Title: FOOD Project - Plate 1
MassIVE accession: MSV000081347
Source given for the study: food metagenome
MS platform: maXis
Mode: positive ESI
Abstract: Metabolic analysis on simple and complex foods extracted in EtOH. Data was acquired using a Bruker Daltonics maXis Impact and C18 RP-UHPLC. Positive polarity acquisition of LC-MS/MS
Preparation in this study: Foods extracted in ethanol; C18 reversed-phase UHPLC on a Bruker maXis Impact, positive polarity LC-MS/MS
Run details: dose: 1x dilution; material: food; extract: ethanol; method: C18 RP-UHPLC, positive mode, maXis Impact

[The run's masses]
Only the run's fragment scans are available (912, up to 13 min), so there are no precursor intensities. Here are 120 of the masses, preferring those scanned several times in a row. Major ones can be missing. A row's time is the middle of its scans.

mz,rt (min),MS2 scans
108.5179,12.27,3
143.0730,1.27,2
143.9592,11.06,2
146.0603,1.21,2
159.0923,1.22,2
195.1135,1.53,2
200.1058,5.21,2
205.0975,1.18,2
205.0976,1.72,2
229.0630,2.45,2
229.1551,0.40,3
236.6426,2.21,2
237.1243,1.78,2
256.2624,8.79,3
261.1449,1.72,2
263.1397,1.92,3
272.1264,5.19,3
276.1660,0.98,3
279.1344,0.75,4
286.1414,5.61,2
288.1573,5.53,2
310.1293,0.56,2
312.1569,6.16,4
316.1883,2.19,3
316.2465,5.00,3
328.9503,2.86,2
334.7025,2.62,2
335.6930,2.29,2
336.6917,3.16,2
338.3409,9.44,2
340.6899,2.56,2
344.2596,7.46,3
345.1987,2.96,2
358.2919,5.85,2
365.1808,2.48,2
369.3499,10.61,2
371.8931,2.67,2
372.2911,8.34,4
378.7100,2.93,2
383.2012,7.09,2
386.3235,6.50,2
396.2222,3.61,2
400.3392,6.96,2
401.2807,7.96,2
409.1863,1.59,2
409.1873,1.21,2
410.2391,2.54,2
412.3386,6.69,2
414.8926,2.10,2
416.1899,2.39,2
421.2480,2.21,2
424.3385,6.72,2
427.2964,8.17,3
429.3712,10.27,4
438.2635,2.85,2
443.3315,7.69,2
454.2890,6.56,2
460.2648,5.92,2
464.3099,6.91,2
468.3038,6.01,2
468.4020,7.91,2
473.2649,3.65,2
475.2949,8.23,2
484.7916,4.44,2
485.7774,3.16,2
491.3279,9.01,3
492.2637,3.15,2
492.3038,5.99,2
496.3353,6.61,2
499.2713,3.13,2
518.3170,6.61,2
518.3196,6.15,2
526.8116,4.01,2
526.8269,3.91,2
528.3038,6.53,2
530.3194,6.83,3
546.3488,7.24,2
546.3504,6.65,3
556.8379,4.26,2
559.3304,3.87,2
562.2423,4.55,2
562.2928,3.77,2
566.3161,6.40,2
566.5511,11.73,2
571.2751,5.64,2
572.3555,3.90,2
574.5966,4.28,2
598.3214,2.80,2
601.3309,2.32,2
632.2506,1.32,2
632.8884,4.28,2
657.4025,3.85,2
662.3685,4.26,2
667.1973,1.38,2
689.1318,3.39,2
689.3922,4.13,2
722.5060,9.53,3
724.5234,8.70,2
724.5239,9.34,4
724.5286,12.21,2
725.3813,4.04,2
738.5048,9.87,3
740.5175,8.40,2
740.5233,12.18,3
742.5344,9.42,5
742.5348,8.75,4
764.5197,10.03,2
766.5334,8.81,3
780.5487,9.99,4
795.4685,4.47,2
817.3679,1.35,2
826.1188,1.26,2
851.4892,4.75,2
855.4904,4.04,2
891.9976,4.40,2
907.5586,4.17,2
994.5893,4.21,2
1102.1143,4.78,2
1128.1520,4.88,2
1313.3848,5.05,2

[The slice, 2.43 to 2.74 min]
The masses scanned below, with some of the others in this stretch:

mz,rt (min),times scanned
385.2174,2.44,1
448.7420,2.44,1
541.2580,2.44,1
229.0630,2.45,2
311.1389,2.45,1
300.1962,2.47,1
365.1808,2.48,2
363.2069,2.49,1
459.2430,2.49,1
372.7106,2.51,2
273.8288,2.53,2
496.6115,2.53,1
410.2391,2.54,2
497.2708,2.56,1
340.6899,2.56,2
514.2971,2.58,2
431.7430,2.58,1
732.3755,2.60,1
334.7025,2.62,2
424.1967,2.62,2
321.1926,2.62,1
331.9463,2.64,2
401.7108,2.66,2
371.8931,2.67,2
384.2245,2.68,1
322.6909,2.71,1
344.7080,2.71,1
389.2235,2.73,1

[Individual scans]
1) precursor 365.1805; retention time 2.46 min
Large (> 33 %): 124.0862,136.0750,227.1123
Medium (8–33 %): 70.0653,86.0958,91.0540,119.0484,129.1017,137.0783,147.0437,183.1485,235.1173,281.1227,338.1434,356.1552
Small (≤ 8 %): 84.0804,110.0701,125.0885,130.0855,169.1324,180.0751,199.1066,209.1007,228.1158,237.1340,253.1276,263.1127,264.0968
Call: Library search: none. Formula: undetermined. Fragments with one fitting formula: 86.0958 C5H12N+, 84.0804 C5H10N+, 70.0653 C4H8N+. Commonly read as 70.0653 (proline immonium), though other structures fit.

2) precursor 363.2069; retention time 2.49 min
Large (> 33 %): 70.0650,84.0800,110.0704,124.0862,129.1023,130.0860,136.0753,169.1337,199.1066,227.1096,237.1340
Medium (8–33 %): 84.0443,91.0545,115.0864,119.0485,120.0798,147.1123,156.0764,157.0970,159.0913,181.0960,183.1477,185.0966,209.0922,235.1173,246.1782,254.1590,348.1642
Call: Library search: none. Formula: undetermined. Neutral losses: C6H12O6 to 183.1477. Fragments with one fitting formula: 115.0864 C5H11N2O+, 84.0800 C5H10N+, 70.0650 C4H8N+. Commonly read as 84.0800 (lysine or pipecolate immonium), 70.0650 (proline immonium), though other structures fit.

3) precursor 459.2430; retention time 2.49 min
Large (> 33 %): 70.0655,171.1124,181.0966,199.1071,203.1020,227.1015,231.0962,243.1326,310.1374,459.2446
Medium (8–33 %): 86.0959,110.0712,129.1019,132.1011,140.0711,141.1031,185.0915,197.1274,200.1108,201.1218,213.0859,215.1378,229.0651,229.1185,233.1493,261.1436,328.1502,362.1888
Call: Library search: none. Formula: undetermined. Fragments with one fitting formula: 141.1031 C7H13N2O+, 86.0959 C5H12N+, 70.0655 C4H8N+. Commonly read as 86.0959 (leucine or isoleucine immonium), 70.0655 (proline immonium), though other structures fit.

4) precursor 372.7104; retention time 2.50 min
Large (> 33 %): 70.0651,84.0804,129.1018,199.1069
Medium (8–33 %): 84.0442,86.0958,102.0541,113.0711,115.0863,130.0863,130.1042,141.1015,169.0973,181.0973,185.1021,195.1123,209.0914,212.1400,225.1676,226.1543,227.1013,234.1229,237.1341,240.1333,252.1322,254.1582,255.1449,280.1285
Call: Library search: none. Formula: undetermined. Fragments with one fitting formula: 115.0863 C5H11N2O+, 113.0711 C5H9N2O+, 102.0541 C4H8NO2+, 86.0958 C5H12N+, 84.0804 C5H10N+, 70.0651 C4H8N+. Commonly read as 84.0804 (lysine or pipecolate immonium), 70.0651 (proline immonium), though other structures fit.

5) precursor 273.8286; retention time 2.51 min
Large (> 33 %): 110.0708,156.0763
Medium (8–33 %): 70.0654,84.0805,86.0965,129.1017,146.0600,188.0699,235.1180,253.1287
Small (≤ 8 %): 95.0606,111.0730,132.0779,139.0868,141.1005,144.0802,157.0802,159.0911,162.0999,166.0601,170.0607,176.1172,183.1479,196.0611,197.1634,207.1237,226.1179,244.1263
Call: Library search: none. Formula: undetermined. Fragments with one fitting formula: 70.0654 C4H8N+. Commonly read as 70.0654 (proline immonium), though other structures fit.

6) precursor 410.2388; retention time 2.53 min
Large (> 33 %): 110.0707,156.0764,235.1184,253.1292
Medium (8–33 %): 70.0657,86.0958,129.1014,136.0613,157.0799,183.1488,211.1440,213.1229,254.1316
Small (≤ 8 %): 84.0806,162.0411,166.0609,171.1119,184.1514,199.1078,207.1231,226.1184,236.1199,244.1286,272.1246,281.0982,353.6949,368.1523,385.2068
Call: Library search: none. Formula: undetermined. Fragments with one fitting formula: 86.0958 C5H12N+, 84.0806 C5H10N+, 70.0657 C4H8N+. Commonly read as 70.0657 (proline immonium), though other structures fit.

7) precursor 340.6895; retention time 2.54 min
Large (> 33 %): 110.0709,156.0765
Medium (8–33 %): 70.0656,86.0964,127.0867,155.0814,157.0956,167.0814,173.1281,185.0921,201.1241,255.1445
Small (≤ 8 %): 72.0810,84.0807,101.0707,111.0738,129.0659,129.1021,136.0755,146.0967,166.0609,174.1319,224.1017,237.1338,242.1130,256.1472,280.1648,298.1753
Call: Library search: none. Formula: undetermined. Fragments with one fitting formula: 86.0964 C5H12N+, 70.0656 C4H8N+. Commonly read as 70.0656 (proline immonium), though other structures fit.

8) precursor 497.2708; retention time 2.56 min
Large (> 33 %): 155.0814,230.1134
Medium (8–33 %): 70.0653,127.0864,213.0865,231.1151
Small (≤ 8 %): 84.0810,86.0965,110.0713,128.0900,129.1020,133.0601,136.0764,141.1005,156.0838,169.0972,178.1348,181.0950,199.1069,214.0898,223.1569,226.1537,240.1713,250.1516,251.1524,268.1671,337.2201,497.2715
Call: [M+H]+ of C22H36N6O7; a weak lead is CCC(C)C(NC(=O)C1CCCN1C(=O)CN)C(=O)N1CCCC1C(=O)NC(CC(N)=O)C(=O)O or something close to it. Likely class: Polypeptides.
Annotated peaks: 70.0653 C4H8N+; 127.0864 C6H11N2O+; 133.0601 C4H9N2O3+; 155.0814 C7H11N2O2+; 497.2715 C22H37N6O7+ (precursor)

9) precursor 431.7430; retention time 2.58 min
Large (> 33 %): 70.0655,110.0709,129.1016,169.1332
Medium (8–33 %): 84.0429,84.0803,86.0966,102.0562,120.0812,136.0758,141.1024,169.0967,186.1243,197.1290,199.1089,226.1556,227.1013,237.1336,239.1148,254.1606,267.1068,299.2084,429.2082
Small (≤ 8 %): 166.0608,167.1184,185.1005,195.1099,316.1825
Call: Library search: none. Formula: undetermined. Fragments with one fitting formula: 102.0562 C4H8NO2+, 86.0966 C5H12N+, 84.0803 C5H10N+, 70.0655 C4H8N+. Commonly read as 86.0966 (leucine or isoleucine immonium), 84.0803 (lysine or pipecolate immonium), 70.0655 (proline immonium), though other structures fit.

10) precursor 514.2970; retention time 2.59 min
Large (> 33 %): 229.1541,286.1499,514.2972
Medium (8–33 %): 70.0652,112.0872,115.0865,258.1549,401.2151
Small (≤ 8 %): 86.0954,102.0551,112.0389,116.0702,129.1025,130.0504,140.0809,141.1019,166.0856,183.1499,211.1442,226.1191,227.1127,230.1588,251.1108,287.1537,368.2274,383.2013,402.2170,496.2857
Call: Ion C22H40N7O7+, likely [M+H]+ of C22H39N7O7; structure open.
Annotated peaks: 70.0652 C4H8N+; 86.0954 C5H12N+; 102.0551 C4H8NO2+; 112.0389 C5H6NO2+; 112.0872 C5H10N3+; 115.0865 C5H11N2O+; 116.0702 C5H10NO2+; 129.1025 C6H13N2O+; 130.0504 C5H8NO3+; 140.0809 C6H10N3O+; 141.1019 C7H13N2O+; 166.0856 C9H12NO2+; 183.1499 C10H19N2O+; 211.1442 C11H19N2O2+; 229.1541 C11H21N2O3+; 258.1549 C10H20N5O3+; 286.1499 C11H20N5O4+; 368.2274 C17H30N5O4+ (loss of C5H10N2O3); 496.2857 C22H38N7O6+ (loss of H2O); 514.2972 C22H40N7O7+ (precursor)

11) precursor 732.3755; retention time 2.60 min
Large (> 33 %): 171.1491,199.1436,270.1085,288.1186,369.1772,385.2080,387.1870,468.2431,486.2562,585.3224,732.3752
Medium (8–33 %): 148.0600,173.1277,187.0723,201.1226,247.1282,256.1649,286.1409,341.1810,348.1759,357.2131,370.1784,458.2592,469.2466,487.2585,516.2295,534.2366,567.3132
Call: Ion C31H54N7O13+, likely [M+H]+ of C31H53N7O13; structure open.
Candidates for C31H53N7O13 [M+H]+, with the chance of each: CC(C)C(N)C(=O)NC(C(=O)NCC(=O)NC(CCC(=O)O)C(=O)NC(C(=O)NC(C(=O)NC(CCC(=O)O)C(=O)O)C(C)C)C(C)O)C(C)C (in silico) 17%; not listed 83%
Annotated peaks: 171.1491 C9H19N2O+; 173.1277 C8H17N2O2+; 199.1436 C10H19N2O2+; 201.1226 C9H17N2O3+; 256.1649 C12H22N3O3+; 516.2295 C21H34N5O10+; 732.3752 C31H54N7O13+ (precursor)

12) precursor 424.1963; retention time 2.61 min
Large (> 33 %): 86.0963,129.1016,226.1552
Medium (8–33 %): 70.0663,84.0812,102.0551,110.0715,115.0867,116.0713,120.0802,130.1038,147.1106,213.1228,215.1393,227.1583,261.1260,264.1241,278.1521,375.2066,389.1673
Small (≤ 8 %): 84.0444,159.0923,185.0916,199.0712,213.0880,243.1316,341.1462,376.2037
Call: Tentative composition C19H31NNaO8+. Another ion of the same compound would help confirm this.
Annotated peaks: 70.0663 C4H8N+; 84.0444 C4H6NO+; 84.0812 C5H10N+; 86.0963 C5H12N+; 102.0551 C4H8NO2+; 116.0713 C5H10NO2+; 120.0802 C8H10N+; 185.0916 C11H14NaO+; 199.0712 C11H12NaO2+; 213.1228 C13H18NaO+; 243.1316 C14H20NaO2+ (loss of C5H11NO6); 264.1241 C14H18NO4+

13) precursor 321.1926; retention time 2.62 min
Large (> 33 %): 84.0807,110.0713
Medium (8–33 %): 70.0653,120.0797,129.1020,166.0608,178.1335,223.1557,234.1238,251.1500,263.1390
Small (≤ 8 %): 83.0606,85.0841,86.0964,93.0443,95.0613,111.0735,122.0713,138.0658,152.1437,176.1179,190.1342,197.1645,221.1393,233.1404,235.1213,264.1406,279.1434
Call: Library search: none. Formula: undetermined. Fragments with one fitting formula: 86.0964 C5H12N+, 84.0807 C5H10N+, 70.0653 C4H8N+. Commonly read as 84.0807 (lysine or pipecolate immonium), 70.0653 (proline immonium), though other structures fit.

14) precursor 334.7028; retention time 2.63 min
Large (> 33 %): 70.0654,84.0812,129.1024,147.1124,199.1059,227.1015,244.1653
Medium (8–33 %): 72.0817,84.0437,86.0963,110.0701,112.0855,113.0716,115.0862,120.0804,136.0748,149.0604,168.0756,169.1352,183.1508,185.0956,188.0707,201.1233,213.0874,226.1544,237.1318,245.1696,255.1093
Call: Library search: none. Formula: undetermined. Fragments with one fitting formula: 115.0862 C5H11N2O+, 113.0716 C5H9N2O+, 86.0963 C5H12N+, 84.0812 C5H10N+, 72.0817 C4H10N+, 70.0654 C4H8N+. Commonly read as 86.0963 (leucine or isoleucine immonium), 84.0812 (lysine or pipecolate immonium), 70.0654 (proline immonium), though other structures fit.

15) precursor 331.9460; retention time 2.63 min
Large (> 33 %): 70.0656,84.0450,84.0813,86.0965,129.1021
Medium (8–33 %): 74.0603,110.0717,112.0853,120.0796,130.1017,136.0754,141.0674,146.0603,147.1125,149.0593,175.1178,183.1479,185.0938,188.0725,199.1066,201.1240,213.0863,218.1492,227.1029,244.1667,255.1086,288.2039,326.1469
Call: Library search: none. Formula: undetermined. Fragments with one fitting formula: 86.0965 C5H12N+, 84.0813 C5H10N+, 84.0450 C4H6NO+, 74.0603 C3H8NO+, 70.0656 C4H8N+. Commonly read as 86.0965 (leucine or isoleucine immonium), 84.0813 (lysine or pipecolate immonium), 84.0450 (glutamate or glutamine fragment), though other structures fit.

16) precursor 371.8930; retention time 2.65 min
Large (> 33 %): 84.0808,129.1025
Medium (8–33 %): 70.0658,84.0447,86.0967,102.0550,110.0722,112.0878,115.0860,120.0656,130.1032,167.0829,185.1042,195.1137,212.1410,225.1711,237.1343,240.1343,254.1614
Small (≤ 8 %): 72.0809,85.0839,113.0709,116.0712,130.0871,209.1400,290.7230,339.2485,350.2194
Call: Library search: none. Formula: undetermined. Fragments with one fitting formula: 130.0871 C6H12NO2+, 116.0712 C5H10NO2+, 115.0860 C5H11N2O+, 113.0709 C5H9N2O+, 102.0550 C4H8NO2+, 86.0967 C5H12N+, 84.0808 C5H10N+, 84.0447 C4H6NO+, 72.0809 C4H10N+, 70.0658 C4H8N+. Commonly read as 86.0967 (leucine or isoleucine immonium), 84.0808 (lysine or pipecolate immonium), 84.0447 (glutamate or glutamine fragment), though other structures fit.

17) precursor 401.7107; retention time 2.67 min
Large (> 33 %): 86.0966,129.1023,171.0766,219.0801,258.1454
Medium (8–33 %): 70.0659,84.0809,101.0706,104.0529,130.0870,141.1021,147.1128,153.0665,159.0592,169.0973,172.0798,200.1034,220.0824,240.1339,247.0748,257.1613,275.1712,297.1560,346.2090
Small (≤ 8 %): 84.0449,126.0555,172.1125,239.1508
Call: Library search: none. Formula: undetermined. Fragments with one fitting formula: 130.0870 C6H12NO2+, 101.0706 C4H9N2O+, 86.0966 C5H12N+, 84.0809 C5H10N+, 84.0449 C4H6NO+, 70.0659 C4H8N+. Commonly read as 86.0966 (leucine or isoleucine immonium), 70.0659 (proline immonium), though other structures fit.

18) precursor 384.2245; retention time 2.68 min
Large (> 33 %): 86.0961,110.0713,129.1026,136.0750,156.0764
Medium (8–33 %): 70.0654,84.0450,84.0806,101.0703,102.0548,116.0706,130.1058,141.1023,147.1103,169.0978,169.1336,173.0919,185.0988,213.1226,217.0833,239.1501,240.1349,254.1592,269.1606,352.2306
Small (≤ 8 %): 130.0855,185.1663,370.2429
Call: Ion C17H30N5O5+, likely [M+H]+ of C17H29N5O5; structure open.
Candidates for C17H29N5O5 [M+H]+, with the chance of each: CC(C)CC(NC(=O)C(N)C(C)CO)C(=O)NC(Cc1cnc[nH]1)C(=O)O (in silico) 14%; CCC(C)C(NC(=O)C(N)C(C)CO)C(=O)NC(Cc1cnc[nH]1)C(=O)O (in silico) 4%; not listed 82%
Annotated peaks: 70.0654 C4H8N+; 84.0450 C4H6NO+; 84.0806 C5H10N+; 86.0961 C5H12N+; 101.0703 C4H9N2O+; 102.0548 C4H8NO2+; 110.0713 C5H8N3+; 116.0706 C5H10NO2+; 129.1026 C6H13N2O+; 130.0855 C6H12NO2+; 136.0750 C8H10NO+; 141.1023 C7H13N2O+; 156.0764 C6H10N3O2+; 169.0978 C8H13N2O2+; 169.1336 C9H17N2O+; 173.0919 C7H13N2O3+; 213.1226 C10H17N2O3+ (loss of C7H13N3O2); 254.1592 C11H20N5O2+ (loss of C6H10O3); 269.1606 C12H21N4O3+ (loss of C5H9NO2)

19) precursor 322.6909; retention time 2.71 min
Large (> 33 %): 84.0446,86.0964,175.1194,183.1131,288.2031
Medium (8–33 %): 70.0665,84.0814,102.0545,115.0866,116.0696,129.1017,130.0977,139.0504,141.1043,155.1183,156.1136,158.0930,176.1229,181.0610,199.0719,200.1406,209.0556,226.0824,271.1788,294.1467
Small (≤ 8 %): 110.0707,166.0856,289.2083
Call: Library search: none. Formula: undetermined. Fragments with one fitting formula: 116.0696 C5H10NO2+, 115.0866 C5H11N2O+, 102.0545 C4H8NO2+, 86.0964 C5H12N+, 84.0814 C5H10N+, 84.0446 C4H6NO+, 70.0665 C4H8N+. Commonly read as 86.0964 (leucine or isoleucine immonium), 84.0446 (glutamate or glutamine fragment), though other structures fit.

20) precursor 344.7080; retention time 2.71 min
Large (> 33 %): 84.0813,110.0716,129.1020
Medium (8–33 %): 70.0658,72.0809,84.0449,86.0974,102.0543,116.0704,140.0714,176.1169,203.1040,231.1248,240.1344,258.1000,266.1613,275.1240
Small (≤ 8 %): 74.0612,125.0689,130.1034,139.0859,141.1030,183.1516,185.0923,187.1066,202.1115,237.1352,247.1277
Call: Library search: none. Formula: undetermined. Fragments with one fitting formula: 141.1030 C7H13N2O+, 140.0714 C7H10NO2+, 116.0704 C5H10NO2+, 102.0543 C4H8NO2+, 86.0974 C5H12N+, 84.0813 C5H10N+, 84.0449 C4H6NO+, 74.0612 C3H8NO+, 72.0809 C4H10N+, 70.0658 C4H8N+. Commonly read as 86.0974 (leucine or isoleucine immonium), 84.0813 (lysine or pipecolate immonium), though other structures fit.

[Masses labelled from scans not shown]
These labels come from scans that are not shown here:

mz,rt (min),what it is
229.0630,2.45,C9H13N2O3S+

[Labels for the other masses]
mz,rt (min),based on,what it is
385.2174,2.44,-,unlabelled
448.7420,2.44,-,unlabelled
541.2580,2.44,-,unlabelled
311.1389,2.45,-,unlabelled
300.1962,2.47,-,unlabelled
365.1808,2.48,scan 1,unlabelled
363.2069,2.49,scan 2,unlabelled
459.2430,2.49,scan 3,unlabelled
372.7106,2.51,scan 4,unlabelled
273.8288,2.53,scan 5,unlabelled
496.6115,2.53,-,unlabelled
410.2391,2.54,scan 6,unlabelled
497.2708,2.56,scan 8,"tentatively CCC(C)C(NC(=O)C1CCCN1C(=O)CN)C(=O)N1CCCC1C(=O)NC(CC(N)=O)C(=O)O or an isomer, C22H36N6O7 [M+H]+"
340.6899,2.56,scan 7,unlabelled
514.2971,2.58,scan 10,probably C22H39N7O7 [M+H]+
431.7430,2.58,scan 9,unlabelled
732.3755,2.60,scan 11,probably C31H53N7O13 [M+H]+
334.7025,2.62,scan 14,unlabelled
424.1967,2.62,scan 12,tentatively C19H31NNaO8+
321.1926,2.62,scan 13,unlabelled
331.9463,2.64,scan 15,unlabelled
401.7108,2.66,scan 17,unlabelled
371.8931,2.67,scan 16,unlabelled
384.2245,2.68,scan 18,probably C17H29N5O5 [M+H]+
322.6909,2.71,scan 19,unlabelled
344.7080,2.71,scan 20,unlabelled
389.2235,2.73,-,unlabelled